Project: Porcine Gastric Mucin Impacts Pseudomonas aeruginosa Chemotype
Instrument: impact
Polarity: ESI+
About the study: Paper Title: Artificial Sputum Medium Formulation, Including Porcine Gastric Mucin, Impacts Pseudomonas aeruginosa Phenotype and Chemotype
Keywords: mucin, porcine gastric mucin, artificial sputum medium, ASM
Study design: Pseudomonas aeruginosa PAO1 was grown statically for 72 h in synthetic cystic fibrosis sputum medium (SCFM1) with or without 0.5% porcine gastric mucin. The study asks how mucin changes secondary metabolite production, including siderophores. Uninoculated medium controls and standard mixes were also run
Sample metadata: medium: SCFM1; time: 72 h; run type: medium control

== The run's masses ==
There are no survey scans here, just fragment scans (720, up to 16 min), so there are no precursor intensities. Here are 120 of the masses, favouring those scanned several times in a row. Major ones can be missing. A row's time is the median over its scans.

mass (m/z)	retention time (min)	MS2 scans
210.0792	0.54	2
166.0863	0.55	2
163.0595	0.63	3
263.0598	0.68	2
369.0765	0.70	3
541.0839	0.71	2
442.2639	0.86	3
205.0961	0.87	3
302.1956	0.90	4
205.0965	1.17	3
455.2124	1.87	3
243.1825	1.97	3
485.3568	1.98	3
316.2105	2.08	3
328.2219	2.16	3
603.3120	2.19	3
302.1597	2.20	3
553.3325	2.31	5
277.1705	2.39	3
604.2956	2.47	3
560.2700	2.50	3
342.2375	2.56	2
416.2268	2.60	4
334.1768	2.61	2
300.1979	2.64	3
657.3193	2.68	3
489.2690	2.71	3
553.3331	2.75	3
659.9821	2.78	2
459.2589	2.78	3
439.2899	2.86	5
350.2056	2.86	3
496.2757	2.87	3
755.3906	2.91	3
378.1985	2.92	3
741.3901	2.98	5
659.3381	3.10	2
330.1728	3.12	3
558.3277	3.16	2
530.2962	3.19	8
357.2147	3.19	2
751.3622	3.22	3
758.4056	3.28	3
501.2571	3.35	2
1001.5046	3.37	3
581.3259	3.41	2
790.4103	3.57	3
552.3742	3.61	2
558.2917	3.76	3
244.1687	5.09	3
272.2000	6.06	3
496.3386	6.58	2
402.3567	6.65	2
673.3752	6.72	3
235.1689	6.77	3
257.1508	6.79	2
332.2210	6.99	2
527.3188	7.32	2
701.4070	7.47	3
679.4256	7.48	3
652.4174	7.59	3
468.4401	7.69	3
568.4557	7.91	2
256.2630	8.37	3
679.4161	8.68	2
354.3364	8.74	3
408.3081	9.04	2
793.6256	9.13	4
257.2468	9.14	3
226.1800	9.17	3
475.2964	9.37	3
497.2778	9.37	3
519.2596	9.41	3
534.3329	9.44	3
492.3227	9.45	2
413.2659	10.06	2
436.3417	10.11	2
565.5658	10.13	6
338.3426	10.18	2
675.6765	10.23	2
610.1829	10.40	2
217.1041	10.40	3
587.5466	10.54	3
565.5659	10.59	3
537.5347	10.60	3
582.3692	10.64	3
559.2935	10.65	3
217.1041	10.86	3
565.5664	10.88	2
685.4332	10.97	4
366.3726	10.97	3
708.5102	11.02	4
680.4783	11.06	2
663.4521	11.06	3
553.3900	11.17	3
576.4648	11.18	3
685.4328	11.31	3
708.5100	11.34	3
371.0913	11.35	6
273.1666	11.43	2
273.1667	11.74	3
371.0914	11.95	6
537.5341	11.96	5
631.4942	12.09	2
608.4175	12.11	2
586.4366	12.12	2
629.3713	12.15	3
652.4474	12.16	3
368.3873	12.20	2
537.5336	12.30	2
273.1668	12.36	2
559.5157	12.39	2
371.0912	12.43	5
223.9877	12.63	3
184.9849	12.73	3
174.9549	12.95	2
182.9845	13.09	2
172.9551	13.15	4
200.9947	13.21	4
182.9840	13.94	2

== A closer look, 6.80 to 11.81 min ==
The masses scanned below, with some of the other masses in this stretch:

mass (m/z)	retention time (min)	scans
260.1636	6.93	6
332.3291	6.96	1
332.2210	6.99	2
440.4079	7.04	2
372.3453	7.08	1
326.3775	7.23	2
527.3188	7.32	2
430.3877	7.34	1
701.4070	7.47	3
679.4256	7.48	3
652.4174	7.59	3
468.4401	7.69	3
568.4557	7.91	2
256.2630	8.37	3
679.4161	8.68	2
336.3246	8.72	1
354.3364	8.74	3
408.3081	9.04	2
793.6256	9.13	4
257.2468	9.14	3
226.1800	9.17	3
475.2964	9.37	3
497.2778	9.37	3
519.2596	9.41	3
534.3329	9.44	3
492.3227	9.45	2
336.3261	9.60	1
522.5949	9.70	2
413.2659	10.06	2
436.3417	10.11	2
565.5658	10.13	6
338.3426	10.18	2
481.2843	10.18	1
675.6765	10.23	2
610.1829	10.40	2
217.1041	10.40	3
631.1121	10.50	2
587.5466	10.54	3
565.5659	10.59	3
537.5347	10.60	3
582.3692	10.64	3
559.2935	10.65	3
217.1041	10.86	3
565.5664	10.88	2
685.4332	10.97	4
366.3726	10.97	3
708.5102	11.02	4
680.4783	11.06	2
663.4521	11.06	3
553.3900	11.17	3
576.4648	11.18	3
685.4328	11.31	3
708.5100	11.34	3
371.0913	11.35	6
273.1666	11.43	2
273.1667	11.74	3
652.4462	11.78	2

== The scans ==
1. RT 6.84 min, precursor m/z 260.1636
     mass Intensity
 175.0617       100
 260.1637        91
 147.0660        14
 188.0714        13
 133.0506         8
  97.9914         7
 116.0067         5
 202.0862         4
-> [M+H]+ of C16H21NO2; best candidate, uncertain: 2-heptyl-3-hydroxy-4(1H)-Quinolone, CCCCCCCc1nc2ccccc2c(O)c1O. (p = 0.63). Class: Quinolines and derivatives.
Peak formulas, by exact mass:
  147.0660 = C9H9NO+•
  175.0617 = C10H9NO2+•
  202.0862 = C12H12NO2+ loss of C4H10
  260.1637 = C16H22NO2+ (precursor)
Structure candidates for C16H21NO2 [M+H]+, most likely first:
  0.63 2-heptyl-3-hydroxy-4(1H)-Quinolone, CCCCCCCc1nc2ccccc2c(O)c1O
  0.05 2-heptan-2-yl-3-hydroxy-1H-quinolin-4-one, CCCCCC(C)c1[nH]c2ccccc2c(=O)c1O
  0.32 none of these

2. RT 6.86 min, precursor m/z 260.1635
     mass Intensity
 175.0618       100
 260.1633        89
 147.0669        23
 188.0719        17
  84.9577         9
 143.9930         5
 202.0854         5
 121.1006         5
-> [M+H]+ of C16H21NO2; best candidate, uncertain: 2-heptyl-3-hydroxy-4(1H)-Quinolone, CCCCCCCc1nc2ccccc2c(O)c1O. (p = 0.63). Class: Quinolines and derivatives.
Peak formulas, by exact mass:
  121.1006 = C9H13+
  147.0669 = C9H9NO+•
  175.0618 = C10H9NO2+•
  202.0854 = C12H12NO2+ loss of C4H10
  260.1633 = C16H22NO2+ (precursor)
Structure candidates for C16H21NO2 [M+H]+, most likely first:
  0.63 2-heptyl-3-hydroxy-4(1H)-Quinolone, CCCCCCCc1nc2ccccc2c(O)c1O
  0.05 2-heptan-2-yl-3-hydroxy-1H-quinolin-4-one, CCCCCC(C)c1[nH]c2ccccc2c(=O)c1O
  0.32 none of these

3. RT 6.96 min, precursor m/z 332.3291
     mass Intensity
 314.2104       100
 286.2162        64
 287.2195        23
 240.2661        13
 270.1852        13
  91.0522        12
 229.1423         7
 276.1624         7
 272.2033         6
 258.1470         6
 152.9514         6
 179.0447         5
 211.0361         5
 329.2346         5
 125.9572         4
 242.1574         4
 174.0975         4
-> Ion formula probably C23H42N+. This scan alone may not settle the call. Some main peaks are unassigned, so the spectrum may be mixed.

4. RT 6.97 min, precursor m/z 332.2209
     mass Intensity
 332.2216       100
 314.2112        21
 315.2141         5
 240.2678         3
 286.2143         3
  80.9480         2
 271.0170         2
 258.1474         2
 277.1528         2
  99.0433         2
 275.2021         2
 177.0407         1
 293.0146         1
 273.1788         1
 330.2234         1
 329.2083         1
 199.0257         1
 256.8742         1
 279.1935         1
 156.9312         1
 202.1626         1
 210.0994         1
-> The ion is C20H30NO3+. (p = 0.92).
Peak formulas, by exact mass:
  99.0433 = C5H7O2+
  258.1474 = C16H20NO2+ loss of C4H10O
  279.1935 = C17H27O3+ loss of C3H3N
  286.2143 = C19H28NO+ loss of CH2O2
  314.2112 = C20H28NO2+ loss of H2O
  332.2216 = C20H30NO3+ (precursor)

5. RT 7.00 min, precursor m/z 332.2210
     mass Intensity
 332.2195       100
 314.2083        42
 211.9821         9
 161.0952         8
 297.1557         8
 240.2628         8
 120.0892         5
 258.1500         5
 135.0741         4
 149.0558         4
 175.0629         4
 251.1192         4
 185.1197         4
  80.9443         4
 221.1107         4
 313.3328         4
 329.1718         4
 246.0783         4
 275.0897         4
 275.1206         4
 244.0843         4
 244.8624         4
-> Ion formula probably C20H30NO3+.

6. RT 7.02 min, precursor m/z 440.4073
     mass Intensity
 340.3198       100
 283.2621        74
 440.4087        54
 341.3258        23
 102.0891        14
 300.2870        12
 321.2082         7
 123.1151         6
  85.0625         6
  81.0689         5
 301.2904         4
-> C27H54NO3+; most likely C27H53NO3 as [M+H]+. No structure assigned. (p = 0.92).
Peak formulas, by exact mass:
  81.0689 = C6H9+
  123.1151 = C9H15+
  283.2621 = C18H35O2+
  300.2870 = C18H38NO2+
  340.3198 = C21H42NO2+
  440.4087 = C27H54NO3+ (precursor)
Structure candidates for C27H53NO3 [M+H]+, most likely first:
  0.20 CCCCCCCCCCCCCCCC(=O)OCCN1C(C)(C)CC(O)CC1(C)C (in silico)
  0.80 none of these

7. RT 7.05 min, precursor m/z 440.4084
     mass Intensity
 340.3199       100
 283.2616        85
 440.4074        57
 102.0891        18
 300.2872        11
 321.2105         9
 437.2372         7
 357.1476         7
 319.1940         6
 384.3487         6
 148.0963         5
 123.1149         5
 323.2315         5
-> C27H54NO3+; most likely C27H53NO3 as [M+H]+. No structure assigned. This scan alone may not settle the call. (p = 0.91).
Peak formulas, by exact mass:
  148.0963 = C6H14NO3+
  283.2616 = C18H35O2+
  300.2872 = C18H38NO2+
  340.3199 = C21H42NO2+
  440.4074 = C27H54NO3+ (precursor)
Structure candidates for C27H53NO3 [M+H]+, most likely first:
  0.18 CCCCCCCCCCCCCCCC(=O)OCCN1C(C)(C)CC(O)CC1(C)C (in silico)
  0.82 none of these

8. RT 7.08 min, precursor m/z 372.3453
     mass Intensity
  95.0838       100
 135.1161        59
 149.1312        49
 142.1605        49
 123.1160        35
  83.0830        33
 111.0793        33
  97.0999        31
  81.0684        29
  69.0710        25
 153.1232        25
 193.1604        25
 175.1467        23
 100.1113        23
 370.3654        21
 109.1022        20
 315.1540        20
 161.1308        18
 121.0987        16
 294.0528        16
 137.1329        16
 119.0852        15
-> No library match. No formula scored well. Fragments with one fitting formula: 149.1312 C11H17+, 135.1161 C10H15+, 123.1160 C9H15+, 119.0852 C9H11+, 100.1113 C6H14N+, 97.0999 C7H13+.

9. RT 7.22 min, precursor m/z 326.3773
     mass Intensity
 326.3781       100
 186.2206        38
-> [M]+ of C22H48N; a weak lead is Didecyl-dimethylammonium, CCCCCCCCCC[N+](C)(C)CCCCCCCCCC or something close to it. (p = 0.58). Class: Organonitrogen compounds.
Peak formulas, by exact mass:
  186.2206 = C12H28N+
  326.3781 = C22H48N+ (precursor)

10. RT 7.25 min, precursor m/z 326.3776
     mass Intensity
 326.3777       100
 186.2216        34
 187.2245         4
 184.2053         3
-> [M]+ of C22H48N: Didecyl-dimethylammonium, CCCCCCCCCC[N+](C)(C)CCCCCCCCCC, or an isomer much like it. (p = 0.96). Class: Organonitrogen compounds.
Peak formulas, by exact mass:
  184.2053 = C12H26N+
  186.2216 = C12H28N+
  326.3777 = C22H48N+ (precursor)

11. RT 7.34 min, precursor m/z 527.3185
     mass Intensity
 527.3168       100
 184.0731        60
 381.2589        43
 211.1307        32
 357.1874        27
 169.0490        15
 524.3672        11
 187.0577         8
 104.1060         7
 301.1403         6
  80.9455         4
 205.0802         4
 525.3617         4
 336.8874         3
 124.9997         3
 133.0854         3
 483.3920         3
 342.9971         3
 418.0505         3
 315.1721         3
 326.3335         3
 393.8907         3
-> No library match. No formula scored well. Neutral losses: C6H10O4 to 381.2589. Fragments with one fitting formula: 104.1060 C5H14NO+.

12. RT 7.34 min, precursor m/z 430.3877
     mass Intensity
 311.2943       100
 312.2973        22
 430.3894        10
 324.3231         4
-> [M]+ of C25H52NO4; a weak lead is bis(2-hydroxyethyl)-methyl-(2-octadecanoyloxyethyl)azanium, CCCCCCCCCCCCCCCCCC(=O)OCC[N+](C)(CCO)CCO or something close to it. (p = 0.61).
Peak formulas, by exact mass:
  311.2943 = C20H39O2+
  324.3231 = C21H42NO+
  430.3894 = C25H52NO4+ (precursor)

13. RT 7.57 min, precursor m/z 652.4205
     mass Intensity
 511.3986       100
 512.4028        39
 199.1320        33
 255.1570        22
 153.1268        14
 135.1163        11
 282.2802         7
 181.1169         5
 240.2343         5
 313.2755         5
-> Tentatively the lipid PE 27:1;O2 (C32H62NO10P, [M+H]+). (p = 0.94).
Peak formulas, by exact mass:
  135.1163 = C10H15+
  153.1268 = C10H17O+
  199.1320 = C11H19O3+
  255.1570 = C14H23O4+
  511.3986 = C30H55O6+

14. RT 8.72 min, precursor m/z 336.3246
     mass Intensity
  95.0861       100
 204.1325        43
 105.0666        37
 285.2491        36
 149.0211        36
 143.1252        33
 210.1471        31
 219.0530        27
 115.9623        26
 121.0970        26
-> Ion formula probably C22H42NO+. Another ion of the same compound would help confirm this. Some main peaks are unassigned, so the spectrum may be mixed.

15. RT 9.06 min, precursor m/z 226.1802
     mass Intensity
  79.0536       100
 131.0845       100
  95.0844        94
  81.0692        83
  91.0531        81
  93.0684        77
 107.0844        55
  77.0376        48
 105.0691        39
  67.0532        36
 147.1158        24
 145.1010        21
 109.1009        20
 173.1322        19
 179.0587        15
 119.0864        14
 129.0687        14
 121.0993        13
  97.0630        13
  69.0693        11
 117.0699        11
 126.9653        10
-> The ion is C13H24NO2+. (p = 0.99).
Peak formulas, by exact mass:
  67.0532 = C5H7+
  69.0693 = C5H9+
  77.0376 = C6H5+
  79.0536 = C6H7+
  81.0692 = C6H9+
  91.0531 = C7H7+
  93.0684 = C7H9+
  95.0844 = C7H11+
  105.0691 = C8H9+
  107.0844 = C8H11+
  109.1009 = C8H13+
  117.0699 = C9H9+
  131.0845 = C10H11+
  145.1010 = C11H13+
  147.1158 = C11H15+
  173.1322 = C13H17+ loss of 2 H2O + NH3

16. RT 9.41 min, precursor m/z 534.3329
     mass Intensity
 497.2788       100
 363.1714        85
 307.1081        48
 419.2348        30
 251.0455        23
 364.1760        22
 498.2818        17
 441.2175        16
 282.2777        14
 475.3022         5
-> The ion is C30H49NO5P+. (p = 0.94).
Peak formulas, by exact mass:
  251.0455 = C12H12O4P+
  282.2777 = C18H36NO+
  307.1081 = C16H20O4P+
  363.1714 = C20H28O4P+

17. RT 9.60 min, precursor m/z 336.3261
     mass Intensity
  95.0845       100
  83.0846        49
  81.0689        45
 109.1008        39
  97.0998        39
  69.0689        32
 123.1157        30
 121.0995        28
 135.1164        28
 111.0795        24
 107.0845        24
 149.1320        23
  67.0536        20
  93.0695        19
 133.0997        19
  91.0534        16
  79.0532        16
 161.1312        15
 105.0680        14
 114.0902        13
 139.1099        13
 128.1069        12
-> C22H42NO+; most likely C22H41NO as [M+H]+. No structure assigned. (p = 0.91).
Peak formulas, by exact mass:
  67.0536 = C5H7+
  69.0689 = C5H9+
  79.0532 = C6H7+
  81.0689 = C6H9+
  83.0846 = C6H11+
  91.0534 = C7H7+
  93.0695 = C7H9+
  95.0845 = C7H11+
  97.0998 = C7H13+
  107.0845 = C8H11+
  109.1008 = C8H13+
  111.0795 = C7H11O+
  114.0902 = C6H12NO+
  121.0995 = C9H13+
  123.1157 = C9H15+
  128.1069 = C7H14NO+
  133.0997 = C10H13+
  135.1164 = C10H15+
  139.1099 = C9H15O+
  149.1320 = C11H17+
  161.1312 = C12H17+

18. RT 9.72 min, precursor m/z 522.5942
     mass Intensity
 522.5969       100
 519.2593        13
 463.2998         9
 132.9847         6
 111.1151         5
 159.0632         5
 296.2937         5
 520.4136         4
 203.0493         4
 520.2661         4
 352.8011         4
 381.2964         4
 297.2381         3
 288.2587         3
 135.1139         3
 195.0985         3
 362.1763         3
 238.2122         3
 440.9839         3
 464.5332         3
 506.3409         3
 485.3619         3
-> Ion formula probably C36H76N+. This scan alone may not settle the call.

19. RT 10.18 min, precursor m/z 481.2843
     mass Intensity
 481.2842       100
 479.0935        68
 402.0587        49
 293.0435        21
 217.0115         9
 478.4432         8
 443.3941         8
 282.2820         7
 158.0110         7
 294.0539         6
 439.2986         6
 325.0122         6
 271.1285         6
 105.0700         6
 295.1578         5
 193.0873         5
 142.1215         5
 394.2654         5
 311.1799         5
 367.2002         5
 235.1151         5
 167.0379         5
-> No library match. No formula scored well. Fragments with one fitting formula: 105.0700 C8H9+.

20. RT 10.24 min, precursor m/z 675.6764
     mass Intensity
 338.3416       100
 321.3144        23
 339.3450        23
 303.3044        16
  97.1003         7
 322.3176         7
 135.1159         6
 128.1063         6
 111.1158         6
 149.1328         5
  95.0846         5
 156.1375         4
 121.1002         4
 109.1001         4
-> The ion is C44H87N2O2+. (p = 0.99).
Peak formulas, by exact mass:
  95.0846 = C7H11+
  97.1003 = C7H13+
  109.1001 = C8H13+
  111.1158 = C8H15+
  121.1002 = C9H13+
  128.1063 = C7H14NO+
  135.1159 = C10H15+
  156.1375 = C9H18NO+
  303.3044 = C22H39+
  321.3144 = C22H41O+
  338.3416 = C22H44NO+

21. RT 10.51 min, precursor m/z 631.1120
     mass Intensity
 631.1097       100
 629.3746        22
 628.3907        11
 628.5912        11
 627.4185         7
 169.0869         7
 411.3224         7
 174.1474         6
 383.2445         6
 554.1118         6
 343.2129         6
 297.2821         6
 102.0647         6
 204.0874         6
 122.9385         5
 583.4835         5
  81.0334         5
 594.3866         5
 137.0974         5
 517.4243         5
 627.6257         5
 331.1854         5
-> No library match. No formula scored well. Fragments with one fitting formula: 102.0647 C3H8N3O+, 81.0334 C5H5O+.

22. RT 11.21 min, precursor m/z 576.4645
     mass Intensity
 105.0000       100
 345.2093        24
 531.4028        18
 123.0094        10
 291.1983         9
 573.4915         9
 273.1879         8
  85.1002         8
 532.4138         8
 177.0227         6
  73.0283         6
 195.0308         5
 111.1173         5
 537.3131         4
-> C32H66NO5S+; most likely C32H62O5S as [M+NH4]+. No structure assigned. (p = 0.90).
Peak formulas, by exact mass:
  73.0283 = C3H5O2+
  85.1002 = C6H13+
  105.0000 = C3H5O2S+
  111.1173 = C8H15+
  123.0094 = C3H7O3S+
  195.0308 = C6H11O5S+
  273.1879 = C15H29O2S+
  291.1983 = C15H31O3S+
  531.4028 = C30H59O5S+ loss of C2H7N

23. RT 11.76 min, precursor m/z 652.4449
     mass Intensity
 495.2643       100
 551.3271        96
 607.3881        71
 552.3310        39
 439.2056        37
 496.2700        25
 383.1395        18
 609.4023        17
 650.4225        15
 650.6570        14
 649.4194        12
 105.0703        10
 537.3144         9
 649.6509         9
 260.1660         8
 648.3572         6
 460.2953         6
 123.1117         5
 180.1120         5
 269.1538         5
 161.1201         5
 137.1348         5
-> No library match. No formula scored well. Neutral losses: C2H7N to 607.3881. Fragments with one fitting formula: 105.0703 C8H9+.

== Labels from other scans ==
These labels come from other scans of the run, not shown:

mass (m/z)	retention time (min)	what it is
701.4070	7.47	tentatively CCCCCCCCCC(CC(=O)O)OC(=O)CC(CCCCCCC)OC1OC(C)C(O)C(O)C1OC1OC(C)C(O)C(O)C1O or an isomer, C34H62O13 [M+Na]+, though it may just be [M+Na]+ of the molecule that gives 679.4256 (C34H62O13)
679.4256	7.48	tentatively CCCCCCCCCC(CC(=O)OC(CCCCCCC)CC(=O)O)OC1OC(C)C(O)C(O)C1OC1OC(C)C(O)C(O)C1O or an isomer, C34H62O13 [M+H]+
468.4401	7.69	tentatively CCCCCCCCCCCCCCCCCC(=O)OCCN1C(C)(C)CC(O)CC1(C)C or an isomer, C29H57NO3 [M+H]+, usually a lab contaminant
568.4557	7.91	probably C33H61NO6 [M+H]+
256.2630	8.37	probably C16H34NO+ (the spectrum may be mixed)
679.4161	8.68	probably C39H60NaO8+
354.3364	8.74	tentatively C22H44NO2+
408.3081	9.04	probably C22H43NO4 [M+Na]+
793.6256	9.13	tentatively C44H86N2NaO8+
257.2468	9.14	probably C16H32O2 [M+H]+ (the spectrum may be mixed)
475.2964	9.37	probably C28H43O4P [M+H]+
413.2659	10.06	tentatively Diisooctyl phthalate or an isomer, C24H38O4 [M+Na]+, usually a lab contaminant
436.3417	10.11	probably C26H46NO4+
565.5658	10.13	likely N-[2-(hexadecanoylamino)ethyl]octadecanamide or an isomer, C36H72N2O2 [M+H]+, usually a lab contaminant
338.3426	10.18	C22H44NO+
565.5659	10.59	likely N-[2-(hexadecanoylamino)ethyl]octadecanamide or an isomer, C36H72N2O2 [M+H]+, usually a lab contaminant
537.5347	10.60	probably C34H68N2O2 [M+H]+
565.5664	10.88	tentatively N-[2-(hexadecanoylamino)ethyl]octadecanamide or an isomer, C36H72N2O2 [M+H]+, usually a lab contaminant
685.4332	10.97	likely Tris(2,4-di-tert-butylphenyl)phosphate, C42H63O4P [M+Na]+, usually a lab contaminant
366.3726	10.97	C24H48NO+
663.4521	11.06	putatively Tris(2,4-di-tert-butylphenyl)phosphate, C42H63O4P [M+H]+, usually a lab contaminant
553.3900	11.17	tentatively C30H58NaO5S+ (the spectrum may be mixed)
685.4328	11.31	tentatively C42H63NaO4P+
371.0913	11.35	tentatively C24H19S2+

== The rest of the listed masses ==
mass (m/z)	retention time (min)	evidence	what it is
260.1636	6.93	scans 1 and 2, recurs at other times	tentatively 2-heptyl-3-hydroxy-4(1H)-Quinolone, C16H21NO2 [M+H]+ (perhaps background, or a peak's tail)
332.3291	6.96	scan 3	tentatively C23H42N+ (the spectrum may be mixed)
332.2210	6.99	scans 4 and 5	C20H30NO3+
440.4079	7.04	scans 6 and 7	probably C27H53NO3 [M+H]+
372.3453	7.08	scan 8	no label
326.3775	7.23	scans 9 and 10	Didecyl-dimethylammonium or an isomer, C22H48N [M]+, usually a lab contaminant
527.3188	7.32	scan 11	no label
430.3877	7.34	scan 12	tentatively bis(2-hydroxyethyl)-methyl-(2-octadecanoyloxyethyl)azanium or an isomer, C25H52NO4 [M]+, usually a lab contaminant
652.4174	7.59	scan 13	tentatively PE 27:1;O2, C32H62NO10P [M+H]+
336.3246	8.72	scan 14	tentatively C22H42NO+ (the spectrum may be mixed)
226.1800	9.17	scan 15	C13H24NO2+
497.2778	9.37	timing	probably [M+Na]+ of the molecule that gives 475.2964 (C28H43O4P)
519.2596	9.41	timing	probably [M+2Na-H]+ of the molecule that gives 475.2964 (C28H43O4P)
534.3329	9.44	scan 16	C30H49NO5P+
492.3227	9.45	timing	probably [M+NH4]+ of the molecule that gives 475.2964 (C28H43O4P)
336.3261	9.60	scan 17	probably C22H41NO [M+H]+
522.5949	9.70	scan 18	tentatively C36H76N+
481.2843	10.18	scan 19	no label
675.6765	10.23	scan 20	C44H87N2O2+
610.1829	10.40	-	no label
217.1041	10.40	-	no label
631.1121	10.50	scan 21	no label
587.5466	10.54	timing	probably [M+Na]+ of the molecule that gives 565.5659 (likely N-[2-(hexadecanoylamino)ethyl]octadecanamide or an isomer), usually a lab contaminant
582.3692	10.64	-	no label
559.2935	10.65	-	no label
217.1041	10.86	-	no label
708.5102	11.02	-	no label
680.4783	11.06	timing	probably [M+NH4]+ of the molecule that gives 663.4521 (putatively Tris(2,4-di-tert-butylphenyl)phosphate), usually a lab contaminant
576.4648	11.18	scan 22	probably C32H62O5S [M+NH4]+
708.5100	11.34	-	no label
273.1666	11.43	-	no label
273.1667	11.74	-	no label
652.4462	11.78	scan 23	no label

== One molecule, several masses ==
- At 9.37 min, 4 masses probably come from one molecule, C28H43O4P: 475.2964 [M+H]+, 497.2778 [M+Na]+, 492.3227 [M+NH4]+ and 519.2596 [M+2Na-H]+.
- At 10.59 min, 2 masses probably come from one molecule, likely N-[2-(hexadecanoylamino)ethyl]octadecanamide or an isomer (C36H72N2O2), usually a lab contaminant: 565.5659 [M+H]+ and 587.5466 [M+Na]+.
- At 11.06 min, 2 masses probably come from one molecule, putatively Tris(2,4-di-tert-butylphenyl)phosphate (C42H63O4P), usually a lab contaminant: 663.4521 [M+H]+ and 680.4783 [M+NH4]+.